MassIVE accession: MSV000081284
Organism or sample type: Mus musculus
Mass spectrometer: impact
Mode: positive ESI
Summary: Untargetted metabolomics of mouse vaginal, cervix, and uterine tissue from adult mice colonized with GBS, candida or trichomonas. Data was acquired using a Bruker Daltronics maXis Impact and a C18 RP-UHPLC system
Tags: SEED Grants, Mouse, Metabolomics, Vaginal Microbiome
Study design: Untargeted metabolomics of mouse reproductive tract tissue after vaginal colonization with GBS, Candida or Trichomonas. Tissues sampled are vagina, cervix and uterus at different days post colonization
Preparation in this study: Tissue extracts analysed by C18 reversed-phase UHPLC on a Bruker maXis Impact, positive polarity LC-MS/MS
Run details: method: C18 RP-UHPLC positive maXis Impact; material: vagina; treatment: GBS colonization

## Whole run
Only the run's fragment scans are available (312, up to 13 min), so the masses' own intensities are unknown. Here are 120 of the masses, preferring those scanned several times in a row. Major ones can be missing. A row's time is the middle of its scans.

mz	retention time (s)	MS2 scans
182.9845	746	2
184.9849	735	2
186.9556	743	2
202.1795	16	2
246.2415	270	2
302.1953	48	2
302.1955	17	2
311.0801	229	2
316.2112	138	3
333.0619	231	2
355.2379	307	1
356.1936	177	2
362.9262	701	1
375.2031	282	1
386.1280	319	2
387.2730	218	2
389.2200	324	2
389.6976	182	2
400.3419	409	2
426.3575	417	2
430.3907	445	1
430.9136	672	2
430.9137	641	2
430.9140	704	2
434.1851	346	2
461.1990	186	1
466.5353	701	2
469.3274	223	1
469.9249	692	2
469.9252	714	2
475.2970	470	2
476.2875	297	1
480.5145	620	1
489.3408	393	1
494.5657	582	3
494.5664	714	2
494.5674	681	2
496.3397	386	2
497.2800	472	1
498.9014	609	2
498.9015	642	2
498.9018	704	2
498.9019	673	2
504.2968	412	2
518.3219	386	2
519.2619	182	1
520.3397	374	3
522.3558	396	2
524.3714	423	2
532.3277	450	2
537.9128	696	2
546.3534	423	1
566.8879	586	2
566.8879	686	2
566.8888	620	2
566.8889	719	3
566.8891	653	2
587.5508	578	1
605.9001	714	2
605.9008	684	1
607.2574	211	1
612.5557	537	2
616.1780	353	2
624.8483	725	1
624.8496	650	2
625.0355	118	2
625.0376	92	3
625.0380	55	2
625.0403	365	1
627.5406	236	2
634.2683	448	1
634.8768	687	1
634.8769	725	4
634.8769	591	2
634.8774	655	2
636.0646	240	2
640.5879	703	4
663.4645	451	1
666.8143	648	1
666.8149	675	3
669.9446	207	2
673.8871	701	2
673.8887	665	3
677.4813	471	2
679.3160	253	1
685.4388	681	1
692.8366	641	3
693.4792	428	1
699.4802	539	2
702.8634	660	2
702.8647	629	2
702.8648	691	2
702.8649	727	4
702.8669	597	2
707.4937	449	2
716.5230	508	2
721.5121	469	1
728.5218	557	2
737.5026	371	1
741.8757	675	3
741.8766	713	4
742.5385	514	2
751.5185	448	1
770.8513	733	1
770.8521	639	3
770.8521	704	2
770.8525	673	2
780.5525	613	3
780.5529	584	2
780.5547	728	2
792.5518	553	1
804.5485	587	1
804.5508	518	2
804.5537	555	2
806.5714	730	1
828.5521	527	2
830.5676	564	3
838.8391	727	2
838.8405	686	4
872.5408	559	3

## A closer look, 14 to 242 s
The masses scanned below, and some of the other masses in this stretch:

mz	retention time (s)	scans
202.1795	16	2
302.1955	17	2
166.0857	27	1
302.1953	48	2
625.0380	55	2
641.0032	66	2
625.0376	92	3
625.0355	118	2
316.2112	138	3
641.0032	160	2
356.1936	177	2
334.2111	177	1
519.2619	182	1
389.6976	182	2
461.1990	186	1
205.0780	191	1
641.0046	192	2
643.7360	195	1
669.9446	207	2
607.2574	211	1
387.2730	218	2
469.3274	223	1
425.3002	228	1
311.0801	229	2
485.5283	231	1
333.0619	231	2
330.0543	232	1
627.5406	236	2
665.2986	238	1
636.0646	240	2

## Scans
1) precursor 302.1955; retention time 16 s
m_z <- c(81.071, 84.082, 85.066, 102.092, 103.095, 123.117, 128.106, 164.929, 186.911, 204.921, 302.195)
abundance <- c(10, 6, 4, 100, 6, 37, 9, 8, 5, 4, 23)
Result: Tentatively CC1(C)CC(OC(=O)CCC(=O)O)CC(C)(C)N1CCO (C15H27NO5, [M+H]+).
Possible structures for C15H27NO5 [M+H]+ (probability):
65% CC1(C)CC(OC(=O)CCC(=O)O)CC(C)(C)N1CCO
5% CC1(C)CC(O)CC(C)(C)N1CCOC(=O)CCC(=O)O
4% CCON1C(C)(C)CC(OC(=O)CCC(=O)O)CC1(C)C
3% CC(O)N1C(C)(C)CC(OC(=O)CCC(=O)O)CC1(C)C
23% something else
Fragment ions:
302.195 = precursor
128.106 = C7H14NO+
123.117 = C9H15+
102.092 = C5H12NO+
84.082 = C5H10N+
81.071 = C6H9+

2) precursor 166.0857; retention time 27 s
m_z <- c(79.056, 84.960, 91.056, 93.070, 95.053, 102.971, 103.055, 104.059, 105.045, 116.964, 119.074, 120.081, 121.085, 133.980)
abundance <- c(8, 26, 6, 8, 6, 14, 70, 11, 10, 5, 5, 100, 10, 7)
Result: Likely Phenylalanine, NC(Cc1ccccc1)C(=O)O (C9H11NO2, [M+H]+). This scan alone may not settle the call.
Possible structures for C9H11NO2 [M+H]+ (probability):
76% Phenylalanine, NC(Cc1ccccc1)C(=O)O
24% something else
Fragment ions:
120.081 = C8H10N+ phenylalanine immonium
103.055 = C8H7+
93.070 = C7H9+ (piece *Cc1ccccc1)

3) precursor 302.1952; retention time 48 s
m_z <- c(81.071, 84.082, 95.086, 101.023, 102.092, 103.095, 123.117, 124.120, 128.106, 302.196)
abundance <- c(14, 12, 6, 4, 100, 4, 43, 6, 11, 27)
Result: Tentatively CC1(C)CC(OC(=O)CCC(=O)O)CC(C)(C)N1CCO (C15H27NO5, [M+H]+).
Possible structures for C15H27NO5 [M+H]+ (probability):
65% CC1(C)CC(OC(=O)CCC(=O)O)CC(C)(C)N1CCO
5% CC1(C)CC(O)CC(C)(C)N1CCOC(=O)CCC(=O)O
4% CCON1C(C)(C)CC(OC(=O)CCC(=O)O)CC1(C)C
3% CC(O)N1C(C)(C)CC(OC(=O)CCC(=O)O)CC1(C)C
23% something else
Fragment ions:
302.196 = precursor
128.106 = C7H14NO+
123.117 = C9H15+
102.092 = C5H12NO+
95.086 = C7H11+
84.082 = C5H10N+
81.071 = C6H9+

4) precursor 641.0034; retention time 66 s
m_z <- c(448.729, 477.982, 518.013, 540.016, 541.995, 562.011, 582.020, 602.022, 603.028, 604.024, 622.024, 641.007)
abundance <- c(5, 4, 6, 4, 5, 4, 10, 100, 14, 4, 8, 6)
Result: Reads as inorganic or metal-containing ion. This scan alone may not settle the call.

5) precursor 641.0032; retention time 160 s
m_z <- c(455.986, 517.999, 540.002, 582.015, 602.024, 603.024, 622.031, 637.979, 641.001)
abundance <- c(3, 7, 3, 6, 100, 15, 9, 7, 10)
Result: Reads as inorganic or metal-containing ion. This scan alone may not settle the call.

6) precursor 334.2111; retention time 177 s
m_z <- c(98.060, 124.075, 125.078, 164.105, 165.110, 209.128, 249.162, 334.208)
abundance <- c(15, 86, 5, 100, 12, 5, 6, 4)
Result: Ion C18H28N3O3+, likely [M+H]+ of C18H27N3O3; structure open.

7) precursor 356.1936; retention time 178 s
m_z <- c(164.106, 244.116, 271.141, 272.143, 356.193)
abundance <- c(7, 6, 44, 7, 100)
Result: Comes out with scan 6, and the two masses fit one molecule, C18H27N3O3, as [M+H]+ there and [M+Na]+ here. That would make the ion C18H27N3NaO3+.
Fragment ions:
356.193 = precursor
271.141 = C14H20N2NaO2+

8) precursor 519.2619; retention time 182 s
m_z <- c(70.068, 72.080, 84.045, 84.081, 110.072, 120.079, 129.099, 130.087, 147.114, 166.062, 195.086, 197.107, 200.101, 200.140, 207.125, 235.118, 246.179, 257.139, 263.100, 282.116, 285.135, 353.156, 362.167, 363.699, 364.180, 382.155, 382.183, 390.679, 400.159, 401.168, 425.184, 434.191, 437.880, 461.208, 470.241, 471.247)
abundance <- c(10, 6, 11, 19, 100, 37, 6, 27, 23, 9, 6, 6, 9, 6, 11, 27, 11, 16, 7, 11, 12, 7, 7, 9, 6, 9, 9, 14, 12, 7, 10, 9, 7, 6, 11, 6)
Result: Fragments with one fitting formula: 130.087 C6H12NO2+, 84.081 C5H10N+, 84.045 C4H6NO+, 72.080 C4H10N+.

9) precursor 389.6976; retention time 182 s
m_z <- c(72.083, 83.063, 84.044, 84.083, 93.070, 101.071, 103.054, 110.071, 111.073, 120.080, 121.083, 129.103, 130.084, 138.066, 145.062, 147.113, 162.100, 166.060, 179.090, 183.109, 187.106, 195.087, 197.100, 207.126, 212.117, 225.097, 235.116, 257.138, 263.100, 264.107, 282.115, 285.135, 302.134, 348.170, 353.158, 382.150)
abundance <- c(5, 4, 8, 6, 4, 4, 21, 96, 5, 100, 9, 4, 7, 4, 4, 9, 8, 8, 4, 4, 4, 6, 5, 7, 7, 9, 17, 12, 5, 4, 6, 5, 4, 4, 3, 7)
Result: Fragments with one fitting formula: 147.113 C6H15N2O2+, 84.044 C4H6NO+.

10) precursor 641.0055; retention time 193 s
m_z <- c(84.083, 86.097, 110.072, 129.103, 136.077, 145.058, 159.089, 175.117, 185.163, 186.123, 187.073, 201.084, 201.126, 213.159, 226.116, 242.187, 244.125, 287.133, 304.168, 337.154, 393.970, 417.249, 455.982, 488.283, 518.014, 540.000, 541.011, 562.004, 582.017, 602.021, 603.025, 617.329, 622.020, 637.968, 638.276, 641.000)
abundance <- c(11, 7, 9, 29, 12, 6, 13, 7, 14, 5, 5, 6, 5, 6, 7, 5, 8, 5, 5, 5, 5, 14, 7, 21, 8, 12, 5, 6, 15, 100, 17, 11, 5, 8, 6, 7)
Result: Fragments with one fitting formula: 136.077 C8H10NO+, 86.097 C5H12N+.

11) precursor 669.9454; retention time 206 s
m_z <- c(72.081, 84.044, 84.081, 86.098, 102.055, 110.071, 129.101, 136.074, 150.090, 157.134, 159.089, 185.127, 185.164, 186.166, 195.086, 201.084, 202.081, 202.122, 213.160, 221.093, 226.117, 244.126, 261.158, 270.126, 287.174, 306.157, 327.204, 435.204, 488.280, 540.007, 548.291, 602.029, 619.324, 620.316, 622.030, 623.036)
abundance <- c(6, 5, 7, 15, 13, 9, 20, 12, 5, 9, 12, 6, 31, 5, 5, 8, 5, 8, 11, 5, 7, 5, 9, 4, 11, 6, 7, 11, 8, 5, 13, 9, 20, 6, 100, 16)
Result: Fragments with one fitting formula: 102.055 C4H8NO2+, 84.081 C5H10N+, 84.044 C4H6NO+, 72.081 C4H10N+.

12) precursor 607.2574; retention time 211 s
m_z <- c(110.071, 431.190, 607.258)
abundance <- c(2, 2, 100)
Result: Ion formula probably C30H38F3N4O4S+. This scan alone may not settle the call.
Possible structures for C30H37F3N4O4S [M+H]+ (probability):
14% C=CS(=O)(=O)NCC1CCN(C(=O)c2ccc(C(CC3CCCNC3)C(=O)NCc3ccc(C(F)(F)F)cc3)cc2)C1
86% something else
Fragment ions:
607.258 = precursor
110.071 = C5H8N3+

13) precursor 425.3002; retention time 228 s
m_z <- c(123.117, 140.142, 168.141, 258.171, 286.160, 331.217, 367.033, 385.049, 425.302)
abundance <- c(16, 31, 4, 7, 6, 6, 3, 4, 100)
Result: Ion C23H41N2O5+, likely [M+H]+ of C23H40N2O5; structure open.
Possible structures for C23H40N2O5 [M+H]+ (probability):
12% CC1(C)CC(OC(=O)C(CC=O)C(=O)OC2CC(C)(C)NC(C)(C)C2)CC(C)(C)N1
11% CC(=O)C(C(=O)OC1CC(C)(C)NC(C)(C)C1)C(=O)OC1CC(C)(C)NC(C)(C)C1
11% CC1(C)CC(OC(=O)CCC(=O)OC2CC(C)(C)N(C=O)C(C)(C)C2)CC(C)(C)N1 (in silico)
66% something else
Fragment ions:
425.302 = precursor
258.171 = C13H24NO4+
140.142 = C9H18N+
123.117 = C9H15+

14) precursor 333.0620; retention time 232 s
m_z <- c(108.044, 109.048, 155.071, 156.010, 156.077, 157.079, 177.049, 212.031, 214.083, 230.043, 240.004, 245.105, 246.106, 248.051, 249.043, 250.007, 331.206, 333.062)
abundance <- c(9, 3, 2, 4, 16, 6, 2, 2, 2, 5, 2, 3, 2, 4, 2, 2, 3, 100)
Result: Ion formula probably C12H14N4NaO4S+. This scan alone may not settle the call.
Possible structures for C12H14N4O4S [M+Na]+ (probability):
9% Sulfadoxine, COc1ncnc(NS(=O)(=O)c2ccc(N)cc2)c1OC
4% Sulfadimethoxine, COc1cc(NS(=O)(=O)c2ccc(N)cc2)nc(OC)n1
87% something else
Fragment ions:
333.062 = precursor
248.051 = C8H9N4NaO4+•
240.004 = C6H7N3NaO4S+
177.049 = C9H9N2S+
156.077 = C6H10N3O2+
156.010 = C4H7NNaO2S+
155.071 = C8H11O3+
108.044 = C6H6NO+

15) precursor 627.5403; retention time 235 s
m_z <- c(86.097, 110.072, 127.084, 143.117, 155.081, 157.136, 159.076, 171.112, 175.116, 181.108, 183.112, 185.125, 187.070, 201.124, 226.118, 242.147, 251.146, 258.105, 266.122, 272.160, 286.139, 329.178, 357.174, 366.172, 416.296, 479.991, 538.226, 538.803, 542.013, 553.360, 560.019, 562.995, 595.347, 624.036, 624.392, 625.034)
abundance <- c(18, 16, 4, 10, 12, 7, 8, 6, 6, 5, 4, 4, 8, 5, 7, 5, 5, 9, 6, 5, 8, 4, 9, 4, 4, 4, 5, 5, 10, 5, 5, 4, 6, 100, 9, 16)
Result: Fragments with one fitting formula: 159.076 C6H11N2O3+, 86.097 C5H12N+.

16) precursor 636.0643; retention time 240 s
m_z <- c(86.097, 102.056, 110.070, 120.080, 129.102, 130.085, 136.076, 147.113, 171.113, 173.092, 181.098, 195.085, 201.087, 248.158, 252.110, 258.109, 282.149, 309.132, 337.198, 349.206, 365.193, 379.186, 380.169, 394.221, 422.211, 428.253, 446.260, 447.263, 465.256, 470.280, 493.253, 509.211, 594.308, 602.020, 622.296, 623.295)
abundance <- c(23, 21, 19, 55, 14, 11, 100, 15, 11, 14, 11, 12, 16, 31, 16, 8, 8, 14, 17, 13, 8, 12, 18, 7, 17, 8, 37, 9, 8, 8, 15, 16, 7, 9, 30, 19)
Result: Fragments with one fitting formula: 173.092 C7H13N2O3+, 147.113 C6H15N2O2+, 120.080 C8H10N+, 102.056 C4H8NO2+, 86.097 C5H12N+.

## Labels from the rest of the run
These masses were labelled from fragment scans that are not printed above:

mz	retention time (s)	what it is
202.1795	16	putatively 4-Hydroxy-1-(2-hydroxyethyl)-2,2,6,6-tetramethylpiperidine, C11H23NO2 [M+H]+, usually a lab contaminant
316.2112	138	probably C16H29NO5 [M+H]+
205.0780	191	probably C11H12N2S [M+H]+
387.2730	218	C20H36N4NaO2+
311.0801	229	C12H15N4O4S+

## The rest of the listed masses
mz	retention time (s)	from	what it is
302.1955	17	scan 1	tentatively CC1(C)CC(OC(=O)CCC(=O)O)CC(C)(C)N1CCO, C15H27NO5 [M+H]+, usually a lab contaminant
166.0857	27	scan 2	likely Phenylalanine, C9H11NO2 [M+H]+
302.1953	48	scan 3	tentatively CC1(C)CC(OC(=O)CCC(=O)O)CC(C)(C)N1CCO, C15H27NO5 [M+H]+, usually a lab contaminant
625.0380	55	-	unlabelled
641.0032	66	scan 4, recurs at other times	probably an inorganic or metal-containing ion (perhaps background, or a peak's tail)
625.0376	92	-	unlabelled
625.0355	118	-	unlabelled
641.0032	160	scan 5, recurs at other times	probably an inorganic or metal-containing ion (perhaps background, or a peak's tail)
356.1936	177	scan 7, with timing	probably [M+Na]+ of the molecule that gives 334.2111 (C18H27N3O3)
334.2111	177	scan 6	probably C18H27N3O3 [M+H]+
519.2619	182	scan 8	unlabelled
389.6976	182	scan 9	unlabelled
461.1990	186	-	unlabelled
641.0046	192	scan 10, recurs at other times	unlabelled (perhaps background, or a peak's tail)
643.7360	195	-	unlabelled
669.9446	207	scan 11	unlabelled
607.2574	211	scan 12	tentatively C30H38F3N4O4S+
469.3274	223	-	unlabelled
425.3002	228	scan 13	probably C23H40N2O5 [M+H]+
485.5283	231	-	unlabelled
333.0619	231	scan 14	tentatively C12H14N4NaO4S+
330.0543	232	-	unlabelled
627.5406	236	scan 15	unlabelled
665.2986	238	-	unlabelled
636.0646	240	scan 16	unlabelled

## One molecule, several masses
- At 177 s, 2 masses probably come from one molecule, C18H27N3O3: 334.2111 [M+H]+ and 356.1936 [M+Na]+.